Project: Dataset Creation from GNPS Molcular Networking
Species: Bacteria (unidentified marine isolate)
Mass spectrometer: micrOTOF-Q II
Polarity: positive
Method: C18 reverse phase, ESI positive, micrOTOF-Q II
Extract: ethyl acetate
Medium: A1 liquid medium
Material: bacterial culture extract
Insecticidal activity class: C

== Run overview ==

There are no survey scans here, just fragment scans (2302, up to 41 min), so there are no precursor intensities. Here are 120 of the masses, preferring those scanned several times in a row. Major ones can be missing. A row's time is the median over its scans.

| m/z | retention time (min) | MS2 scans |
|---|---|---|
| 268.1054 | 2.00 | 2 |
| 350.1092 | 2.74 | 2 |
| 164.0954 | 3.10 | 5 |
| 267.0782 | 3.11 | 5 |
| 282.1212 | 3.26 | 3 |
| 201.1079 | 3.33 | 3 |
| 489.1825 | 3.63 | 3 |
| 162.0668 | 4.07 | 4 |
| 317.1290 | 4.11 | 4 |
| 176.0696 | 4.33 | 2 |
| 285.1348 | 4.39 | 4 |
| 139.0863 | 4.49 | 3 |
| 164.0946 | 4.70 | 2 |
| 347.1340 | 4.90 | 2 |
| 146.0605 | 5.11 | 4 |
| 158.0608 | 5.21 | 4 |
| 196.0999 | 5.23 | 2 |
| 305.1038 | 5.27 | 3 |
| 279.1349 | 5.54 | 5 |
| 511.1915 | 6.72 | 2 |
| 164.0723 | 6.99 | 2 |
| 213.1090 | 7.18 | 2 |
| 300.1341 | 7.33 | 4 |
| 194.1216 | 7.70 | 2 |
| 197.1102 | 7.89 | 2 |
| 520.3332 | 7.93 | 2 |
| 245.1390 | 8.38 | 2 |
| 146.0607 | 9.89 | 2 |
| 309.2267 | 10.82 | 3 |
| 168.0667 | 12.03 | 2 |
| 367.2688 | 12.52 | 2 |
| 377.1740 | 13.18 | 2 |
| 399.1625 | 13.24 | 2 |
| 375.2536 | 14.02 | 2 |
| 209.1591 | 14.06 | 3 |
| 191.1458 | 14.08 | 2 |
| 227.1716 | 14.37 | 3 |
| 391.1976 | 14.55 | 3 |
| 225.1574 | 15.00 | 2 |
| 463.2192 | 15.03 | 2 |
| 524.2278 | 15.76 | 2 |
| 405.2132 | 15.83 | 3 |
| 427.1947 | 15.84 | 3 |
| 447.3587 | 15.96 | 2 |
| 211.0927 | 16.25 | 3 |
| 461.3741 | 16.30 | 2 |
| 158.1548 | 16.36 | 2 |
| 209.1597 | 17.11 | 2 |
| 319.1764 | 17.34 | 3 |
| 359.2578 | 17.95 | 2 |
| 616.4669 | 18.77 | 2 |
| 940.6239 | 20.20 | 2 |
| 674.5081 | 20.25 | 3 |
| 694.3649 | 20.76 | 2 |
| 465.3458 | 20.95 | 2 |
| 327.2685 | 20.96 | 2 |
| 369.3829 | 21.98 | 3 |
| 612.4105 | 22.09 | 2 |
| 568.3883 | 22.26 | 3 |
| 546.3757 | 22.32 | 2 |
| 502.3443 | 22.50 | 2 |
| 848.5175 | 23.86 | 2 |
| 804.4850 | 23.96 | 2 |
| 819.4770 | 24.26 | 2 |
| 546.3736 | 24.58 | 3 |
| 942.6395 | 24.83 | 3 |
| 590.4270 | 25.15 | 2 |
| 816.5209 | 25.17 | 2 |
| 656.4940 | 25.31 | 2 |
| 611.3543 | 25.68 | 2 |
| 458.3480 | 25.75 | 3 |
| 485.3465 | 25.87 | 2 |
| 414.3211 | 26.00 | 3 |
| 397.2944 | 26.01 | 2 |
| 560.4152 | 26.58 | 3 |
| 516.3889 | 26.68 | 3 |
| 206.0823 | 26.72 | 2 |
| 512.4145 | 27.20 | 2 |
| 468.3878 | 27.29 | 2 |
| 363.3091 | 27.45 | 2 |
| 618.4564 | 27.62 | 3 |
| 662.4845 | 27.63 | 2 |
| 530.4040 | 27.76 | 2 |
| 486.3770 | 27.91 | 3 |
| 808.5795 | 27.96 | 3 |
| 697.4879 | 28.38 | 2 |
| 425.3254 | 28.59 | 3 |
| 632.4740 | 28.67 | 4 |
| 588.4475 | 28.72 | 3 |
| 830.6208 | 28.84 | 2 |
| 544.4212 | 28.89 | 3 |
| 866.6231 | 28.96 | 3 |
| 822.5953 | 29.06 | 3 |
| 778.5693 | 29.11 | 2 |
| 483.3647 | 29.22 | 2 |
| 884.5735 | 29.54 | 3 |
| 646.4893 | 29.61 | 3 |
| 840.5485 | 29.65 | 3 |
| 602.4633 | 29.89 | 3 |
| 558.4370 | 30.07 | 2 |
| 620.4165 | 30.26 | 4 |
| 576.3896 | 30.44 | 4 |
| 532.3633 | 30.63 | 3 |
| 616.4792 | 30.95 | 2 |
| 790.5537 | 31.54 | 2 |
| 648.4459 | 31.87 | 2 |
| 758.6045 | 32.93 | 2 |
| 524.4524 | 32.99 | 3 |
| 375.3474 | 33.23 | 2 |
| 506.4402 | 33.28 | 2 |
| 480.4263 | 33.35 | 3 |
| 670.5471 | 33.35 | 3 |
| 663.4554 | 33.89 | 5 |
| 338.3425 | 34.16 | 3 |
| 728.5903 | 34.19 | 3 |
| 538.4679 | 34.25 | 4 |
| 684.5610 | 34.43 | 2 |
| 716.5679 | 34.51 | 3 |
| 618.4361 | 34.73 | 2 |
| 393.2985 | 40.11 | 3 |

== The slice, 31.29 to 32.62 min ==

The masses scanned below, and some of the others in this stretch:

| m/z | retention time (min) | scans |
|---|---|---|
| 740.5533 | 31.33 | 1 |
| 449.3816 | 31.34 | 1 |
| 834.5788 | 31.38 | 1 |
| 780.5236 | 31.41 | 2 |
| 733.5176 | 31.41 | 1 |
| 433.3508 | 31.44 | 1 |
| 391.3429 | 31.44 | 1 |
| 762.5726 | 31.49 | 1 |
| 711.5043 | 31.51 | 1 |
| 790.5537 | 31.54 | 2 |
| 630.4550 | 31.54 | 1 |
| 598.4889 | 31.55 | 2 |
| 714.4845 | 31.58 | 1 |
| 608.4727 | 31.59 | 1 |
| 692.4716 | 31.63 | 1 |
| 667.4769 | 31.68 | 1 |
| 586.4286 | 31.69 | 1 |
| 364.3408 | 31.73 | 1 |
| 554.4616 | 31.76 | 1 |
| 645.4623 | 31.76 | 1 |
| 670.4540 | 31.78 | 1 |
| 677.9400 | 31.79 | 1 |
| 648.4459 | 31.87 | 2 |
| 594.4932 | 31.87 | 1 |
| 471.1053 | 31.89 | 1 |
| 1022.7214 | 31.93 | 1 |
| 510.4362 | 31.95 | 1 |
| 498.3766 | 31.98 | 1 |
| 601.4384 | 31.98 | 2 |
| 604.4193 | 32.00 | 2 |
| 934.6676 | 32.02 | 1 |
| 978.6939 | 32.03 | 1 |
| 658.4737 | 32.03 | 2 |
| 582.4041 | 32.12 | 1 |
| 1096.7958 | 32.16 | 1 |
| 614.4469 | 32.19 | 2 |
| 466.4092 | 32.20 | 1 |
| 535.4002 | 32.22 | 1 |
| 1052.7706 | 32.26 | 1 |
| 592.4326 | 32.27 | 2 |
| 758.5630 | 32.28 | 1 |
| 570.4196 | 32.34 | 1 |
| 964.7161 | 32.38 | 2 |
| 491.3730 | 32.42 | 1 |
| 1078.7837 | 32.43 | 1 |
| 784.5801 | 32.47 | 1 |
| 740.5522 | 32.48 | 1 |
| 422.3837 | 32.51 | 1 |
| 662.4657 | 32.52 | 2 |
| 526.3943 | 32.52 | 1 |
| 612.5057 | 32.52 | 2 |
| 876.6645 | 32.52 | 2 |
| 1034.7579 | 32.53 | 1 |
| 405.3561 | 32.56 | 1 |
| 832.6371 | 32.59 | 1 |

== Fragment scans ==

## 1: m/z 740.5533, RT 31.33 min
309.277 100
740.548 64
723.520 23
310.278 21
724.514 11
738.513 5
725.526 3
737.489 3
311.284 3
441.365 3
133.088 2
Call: C38H78NO12+; most likely C38H74O12 as [M+NH4]+. No structure assigned. Estimated probability 0.93. Class: Fatty Acyls.
Assigned peaks: 309.277: C20H37O2+; 723.520: C38H75O12+ (NH3 lost); 724.514: C37H74NO12+ (CH4 lost); 740.548: C38H78NO12+ (precursor)
Structure candidates for C38H74O12 [M+NH4]+, most likely first: CCCCCCCCC=CCCCCCCCC(=O)OCCOCCOCCOCCOCCOCCOCCOCCOCCOCCO (in silico), p=0.19; something else, p=0.81

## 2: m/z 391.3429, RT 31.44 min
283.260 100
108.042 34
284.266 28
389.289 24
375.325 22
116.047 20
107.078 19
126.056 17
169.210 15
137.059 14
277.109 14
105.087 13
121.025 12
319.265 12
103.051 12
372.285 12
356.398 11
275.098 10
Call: Ion formula probably C22H47O5+. Another ion of the same compound would help confirm this. Much of the strong signal is not assigned to this ion.

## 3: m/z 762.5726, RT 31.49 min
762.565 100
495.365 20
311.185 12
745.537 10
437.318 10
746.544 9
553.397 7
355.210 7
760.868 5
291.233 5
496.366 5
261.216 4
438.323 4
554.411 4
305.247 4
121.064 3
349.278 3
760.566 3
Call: Precursor loses NH3 to 745.537. No formula scored well. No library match.

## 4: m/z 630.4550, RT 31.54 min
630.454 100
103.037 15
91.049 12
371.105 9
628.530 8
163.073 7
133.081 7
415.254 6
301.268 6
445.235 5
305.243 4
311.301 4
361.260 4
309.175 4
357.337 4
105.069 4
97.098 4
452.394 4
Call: Composition C32H65NNaO9+; not identified further. Another ion of the same compound would help confirm this.

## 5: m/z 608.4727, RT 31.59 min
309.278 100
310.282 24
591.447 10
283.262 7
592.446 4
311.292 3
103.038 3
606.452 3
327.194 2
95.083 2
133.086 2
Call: C32H66NO9+; most likely C32H62O9 as [M+NH4]+. No structure assigned. Estimated probability 0.95.
Assigned peaks: 283.262: C18H35O2+; 309.278: C20H37O2+; 591.447: C32H63O9+ (NH3 lost); 592.446: C31H62NO9+ (CH4 lost)
Structure candidates for C32H62O9 [M+NH4]+, most likely first: CCCCCCCCC=CCCCCCCCC(=O)OCCOCCOCCOCCOCCOCCOCCO (in silico), p=0.17; something else, p=0.83

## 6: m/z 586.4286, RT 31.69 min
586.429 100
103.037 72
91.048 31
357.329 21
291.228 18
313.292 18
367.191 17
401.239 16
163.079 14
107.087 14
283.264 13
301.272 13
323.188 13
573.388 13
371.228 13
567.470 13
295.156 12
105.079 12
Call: Ion formula probably C30H61NNaO8+. Another ion of the same compound would help confirm this.

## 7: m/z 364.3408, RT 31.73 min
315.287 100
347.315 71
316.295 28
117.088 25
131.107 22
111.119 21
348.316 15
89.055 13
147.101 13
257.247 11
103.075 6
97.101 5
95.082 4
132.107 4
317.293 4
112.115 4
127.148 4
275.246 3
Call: C20H46NO4+; most likely C20H42O4 as [M+NH4]+. No structure assigned. Estimated probability 0.92.
Assigned peaks: 97.101: C7H13+; 103.075: C5H11O2+; 131.107: C7H15O2+; 147.101: C7H15O3+; 315.287: C19H39O3+; 347.315: C20H43O4+ (NH3 lost)

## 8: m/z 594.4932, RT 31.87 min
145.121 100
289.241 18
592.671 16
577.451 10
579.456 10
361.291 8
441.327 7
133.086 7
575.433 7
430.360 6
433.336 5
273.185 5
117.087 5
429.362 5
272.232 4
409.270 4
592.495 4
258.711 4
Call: C32H68NO8+; most likely C32H64O8 as [M+NH4]+. No structure assigned. A better scan would help confirm this. Estimated probability 0.82.
Assigned peaks: 145.121: C8H17O2+; 273.185: C18H25O2+; 361.291: C20H41O5+
Structure candidates for C32H64O8 [M+NH4]+, most likely first: 1,6,11,16,21,26,31,36-octaoxacyclotetracontane, C1CCOCCCCOCCCCOCCCCOCCCCOCCCCOCCCCOCCCCOC1, p=0.31; something else, p=0.69

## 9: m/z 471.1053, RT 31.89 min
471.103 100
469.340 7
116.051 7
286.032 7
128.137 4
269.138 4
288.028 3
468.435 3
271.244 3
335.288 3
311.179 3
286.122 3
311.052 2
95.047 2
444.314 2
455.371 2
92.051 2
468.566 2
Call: No formula scored well. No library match.

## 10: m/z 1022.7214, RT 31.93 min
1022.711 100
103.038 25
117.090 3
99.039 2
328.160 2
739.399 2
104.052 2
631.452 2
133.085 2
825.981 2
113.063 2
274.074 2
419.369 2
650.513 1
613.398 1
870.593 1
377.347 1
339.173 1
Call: Low-mass fragments fit 103.038 C4H7O3+. No formula scored well. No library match.

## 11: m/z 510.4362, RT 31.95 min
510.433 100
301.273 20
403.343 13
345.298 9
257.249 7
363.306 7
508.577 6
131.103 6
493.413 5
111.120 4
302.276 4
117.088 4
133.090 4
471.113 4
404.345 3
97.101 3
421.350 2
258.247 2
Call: C27H60NO7+; most likely C27H56O7 as [M+NH4]+. No structure assigned.

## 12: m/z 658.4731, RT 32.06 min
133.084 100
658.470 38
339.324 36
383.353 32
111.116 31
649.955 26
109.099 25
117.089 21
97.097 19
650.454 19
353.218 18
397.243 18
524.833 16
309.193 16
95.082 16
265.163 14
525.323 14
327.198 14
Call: Ion formula probably C32H68NO12+. Estimated probability 0.58.
Assigned peaks: 111.116: C8H15+; 117.089: C6H13O2+; 133.084: C6H13O3+; 265.163: C12H25O6+; 327.198: C14H31O8+; 339.324: C22H43O2+; 397.243: C18H37O9+; 658.470: C32H68NO12+ (precursor)
Structure candidates for C32H64O12 [M+NH4]+, most likely first: CCCCCCCCCCCC(=O)OCCOCCOCCOCCOCCOCCOCCOCCOCCOCCO, p=0.18; something else, p=0.82

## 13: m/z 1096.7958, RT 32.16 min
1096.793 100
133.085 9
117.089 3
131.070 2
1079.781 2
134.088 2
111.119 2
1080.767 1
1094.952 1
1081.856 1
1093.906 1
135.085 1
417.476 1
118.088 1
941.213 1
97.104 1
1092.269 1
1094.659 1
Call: C54H114NO20+; most likely C54H110O20 as [M+NH4]+. No structure assigned. A better scan would help confirm this. Estimated probability 0.86.
Assigned peaks: 117.089: C6H13O2+; 131.070: C6H11O3+; 133.085: C6H13O3+; 1080.767: C53H110NO20+ (CH4 lost); 1096.793: C54H114NO20+ (precursor)
Structure candidates for C54H110O20 [M+NH4]+, most likely first: CCCCCCCCCCCCCCCCOCCOCCOCCOCCOCCOCCOCCOCCOCCOCCOCCOCCOCCOCCOCCOCCOCCOCCOCCO, p=0.39; something else, p=0.61

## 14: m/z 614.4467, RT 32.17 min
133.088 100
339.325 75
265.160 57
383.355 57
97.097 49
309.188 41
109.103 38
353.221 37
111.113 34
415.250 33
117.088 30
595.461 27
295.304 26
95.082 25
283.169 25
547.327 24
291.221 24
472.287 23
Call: Low-mass fragments fit 109.103 C8H13+. No formula scored well. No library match.

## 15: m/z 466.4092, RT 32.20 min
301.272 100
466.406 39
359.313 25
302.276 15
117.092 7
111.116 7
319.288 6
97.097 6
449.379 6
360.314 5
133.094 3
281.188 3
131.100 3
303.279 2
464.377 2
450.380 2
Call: C25H56NO6+; most likely C25H52O6 as [M+NH4]+. No structure assigned. Much of the strong signal is not assigned to this ion.

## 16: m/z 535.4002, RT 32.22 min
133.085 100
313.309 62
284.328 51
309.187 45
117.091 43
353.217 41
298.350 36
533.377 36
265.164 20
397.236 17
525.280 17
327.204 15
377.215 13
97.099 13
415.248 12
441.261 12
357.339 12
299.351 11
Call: Ion formula probably C32H55O6+. Much of the strong signal is not assigned to this ion.

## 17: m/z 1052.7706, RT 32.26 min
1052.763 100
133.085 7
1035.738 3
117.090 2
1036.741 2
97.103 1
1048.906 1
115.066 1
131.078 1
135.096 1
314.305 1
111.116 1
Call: Ion formula probably C52H110NO19+. Estimated probability 0.75.
Assigned peaks: 111.116: C8H15+; 117.090: C6H13O2+; 133.085: C6H13O3+; 314.305: C19H40NO2+; 1035.738: C52H107O19+ (NH3 lost); 1036.741: C51H106NO19+ (CH4 lost); 1052.763: C52H110NO19+ (precursor)

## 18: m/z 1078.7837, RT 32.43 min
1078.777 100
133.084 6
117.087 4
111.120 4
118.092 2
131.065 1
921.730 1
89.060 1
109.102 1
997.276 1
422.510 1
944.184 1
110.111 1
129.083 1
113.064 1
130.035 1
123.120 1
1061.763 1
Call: Low-mass fragments fit 109.102 C8H13+, 89.060 C4H9O2+. Commonly read as 89.060 (polyethylene glycol unit), though other structures fit. No formula scored well. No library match.

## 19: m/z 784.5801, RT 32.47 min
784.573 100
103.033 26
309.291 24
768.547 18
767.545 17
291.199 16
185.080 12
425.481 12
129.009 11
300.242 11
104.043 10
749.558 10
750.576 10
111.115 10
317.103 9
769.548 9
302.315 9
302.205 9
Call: Precursor loses NH3 to 767.545. Low-mass fragments fit 111.115 C8H15+. No formula scored well. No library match.

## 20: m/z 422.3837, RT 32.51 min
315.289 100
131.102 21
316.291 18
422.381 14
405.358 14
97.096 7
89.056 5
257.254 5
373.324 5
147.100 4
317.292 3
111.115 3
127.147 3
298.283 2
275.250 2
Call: C23H52NO5+; most likely C23H48O5 as [M+NH4]+. No structure assigned. Much of the strong signal is not assigned to this ion.

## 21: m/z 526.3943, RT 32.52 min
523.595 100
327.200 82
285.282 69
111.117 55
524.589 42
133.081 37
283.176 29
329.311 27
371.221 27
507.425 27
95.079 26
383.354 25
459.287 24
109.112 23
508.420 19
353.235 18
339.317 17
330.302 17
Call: Low-mass fragments fit 111.117 C8H15+. No formula scored well. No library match.

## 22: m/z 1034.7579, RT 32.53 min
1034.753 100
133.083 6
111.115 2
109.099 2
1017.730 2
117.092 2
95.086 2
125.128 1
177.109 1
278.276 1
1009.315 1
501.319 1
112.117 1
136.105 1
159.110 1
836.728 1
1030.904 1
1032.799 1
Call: Precursor loses NH3 to 1017.730. Low-mass fragments fit 111.115 C8H15+, 95.086 C7H11+. No formula scored well. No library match.

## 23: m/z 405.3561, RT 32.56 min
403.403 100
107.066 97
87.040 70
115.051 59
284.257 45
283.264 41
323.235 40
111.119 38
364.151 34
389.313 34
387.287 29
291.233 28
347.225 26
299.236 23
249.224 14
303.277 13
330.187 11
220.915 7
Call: Comes out with scan 20, and together they fit one molecule, C23H48O5, as [M+NH4]+ there and [M+H]+ here. That would make the ion C23H49O5+.

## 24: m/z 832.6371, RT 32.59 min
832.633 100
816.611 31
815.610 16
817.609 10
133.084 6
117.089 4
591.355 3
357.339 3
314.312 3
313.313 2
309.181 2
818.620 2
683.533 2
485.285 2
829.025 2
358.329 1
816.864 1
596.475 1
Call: C42H90NO14+; most likely C42H86O14 as [M+NH4]+. No structure assigned.

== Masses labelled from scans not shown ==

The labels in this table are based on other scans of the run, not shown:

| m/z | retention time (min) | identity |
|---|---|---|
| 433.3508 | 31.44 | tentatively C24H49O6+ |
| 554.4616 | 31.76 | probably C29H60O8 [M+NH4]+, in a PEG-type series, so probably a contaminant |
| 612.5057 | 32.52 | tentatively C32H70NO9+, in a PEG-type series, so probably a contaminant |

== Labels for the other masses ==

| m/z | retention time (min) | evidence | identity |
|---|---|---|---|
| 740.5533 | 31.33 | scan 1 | probably C38H74O12 [M+NH4]+ |
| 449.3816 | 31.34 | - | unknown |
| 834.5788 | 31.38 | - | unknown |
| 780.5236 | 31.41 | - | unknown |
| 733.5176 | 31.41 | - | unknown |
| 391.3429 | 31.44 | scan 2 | tentatively C22H47O5+ (the spectrum may be mixed) |
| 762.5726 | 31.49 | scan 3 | unknown |
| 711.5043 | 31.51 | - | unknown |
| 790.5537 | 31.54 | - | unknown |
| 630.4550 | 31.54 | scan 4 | probably C32H65NNaO9+ |
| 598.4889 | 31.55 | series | probably a PEG-type polymer or detergent, one of a series with steps of C2H4O |
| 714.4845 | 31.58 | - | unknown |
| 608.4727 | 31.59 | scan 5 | probably C32H62O9 [M+NH4]+ |
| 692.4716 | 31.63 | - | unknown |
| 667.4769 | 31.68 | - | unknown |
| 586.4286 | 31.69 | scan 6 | tentatively C30H61NNaO8+ |
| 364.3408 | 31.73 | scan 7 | probably C20H42O4 [M+NH4]+ |
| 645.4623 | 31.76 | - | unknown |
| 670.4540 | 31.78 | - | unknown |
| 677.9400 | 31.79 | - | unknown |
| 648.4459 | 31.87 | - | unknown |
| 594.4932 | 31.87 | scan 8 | probably C32H64O8 [M+NH4]+ |
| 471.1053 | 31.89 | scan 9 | unknown |
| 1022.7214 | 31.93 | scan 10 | unknown |
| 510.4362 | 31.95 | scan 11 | probably C27H56O7 [M+NH4]+, in a PEG-type series, so probably a contaminant |
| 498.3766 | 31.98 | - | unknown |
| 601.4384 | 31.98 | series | probably a PEG-type polymer or detergent, one of a series with steps of C2H4O |
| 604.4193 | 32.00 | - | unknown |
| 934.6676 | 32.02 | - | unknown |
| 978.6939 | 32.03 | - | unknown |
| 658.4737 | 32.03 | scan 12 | tentatively C32H68NO12+, in a PEG-type series, so probably a contaminant |
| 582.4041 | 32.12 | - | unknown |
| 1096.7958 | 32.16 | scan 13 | probably C54H110O20 [M+NH4]+ |
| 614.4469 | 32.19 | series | probably a PEG-type polymer or detergent, one of a series with steps of C2H4O |
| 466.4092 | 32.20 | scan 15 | probably C25H52O6 [M+NH4]+ (the spectrum may be mixed), in a PEG-type series, so probably a contaminant |
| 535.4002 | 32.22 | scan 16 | tentatively C32H55O6+ (the spectrum may be mixed), in a PEG-type series, so probably a contaminant |
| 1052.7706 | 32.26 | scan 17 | tentatively C52H110NO19+ |
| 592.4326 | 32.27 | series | probably a PEG-type polymer or detergent, one of a series with steps of C2H4O |
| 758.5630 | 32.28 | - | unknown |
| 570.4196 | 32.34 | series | probably a PEG-type polymer or detergent, one of a series with steps of C2H4O |
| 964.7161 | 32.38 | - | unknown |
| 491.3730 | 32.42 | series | probably a PEG-type polymer or detergent, one of a series with steps of C2H4O |
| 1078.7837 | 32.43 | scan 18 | unknown |
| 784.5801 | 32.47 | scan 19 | unknown |
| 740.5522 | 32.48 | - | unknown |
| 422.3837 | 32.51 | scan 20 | probably C23H48O5 [M+NH4]+ (the spectrum may be mixed), in a PEG-type series, so probably a contaminant |
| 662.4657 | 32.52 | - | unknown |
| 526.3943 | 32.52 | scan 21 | unknown |
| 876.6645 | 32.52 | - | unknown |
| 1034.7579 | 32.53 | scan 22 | unknown |
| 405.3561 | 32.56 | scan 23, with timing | probably [M+H]+ of the molecule that gives 422.3837 (C23H48O5), in a PEG-type series, so probably a contaminant |
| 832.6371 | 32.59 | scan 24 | probably C42H86O14 [M+NH4]+ |

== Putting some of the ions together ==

- At 32.51 min, 2 masses probably come from one molecule, C23H48O5, in a PEG-type series, so probably a contaminant: 422.3837 [M+NH4]+ and 405.3561 [M+H]+.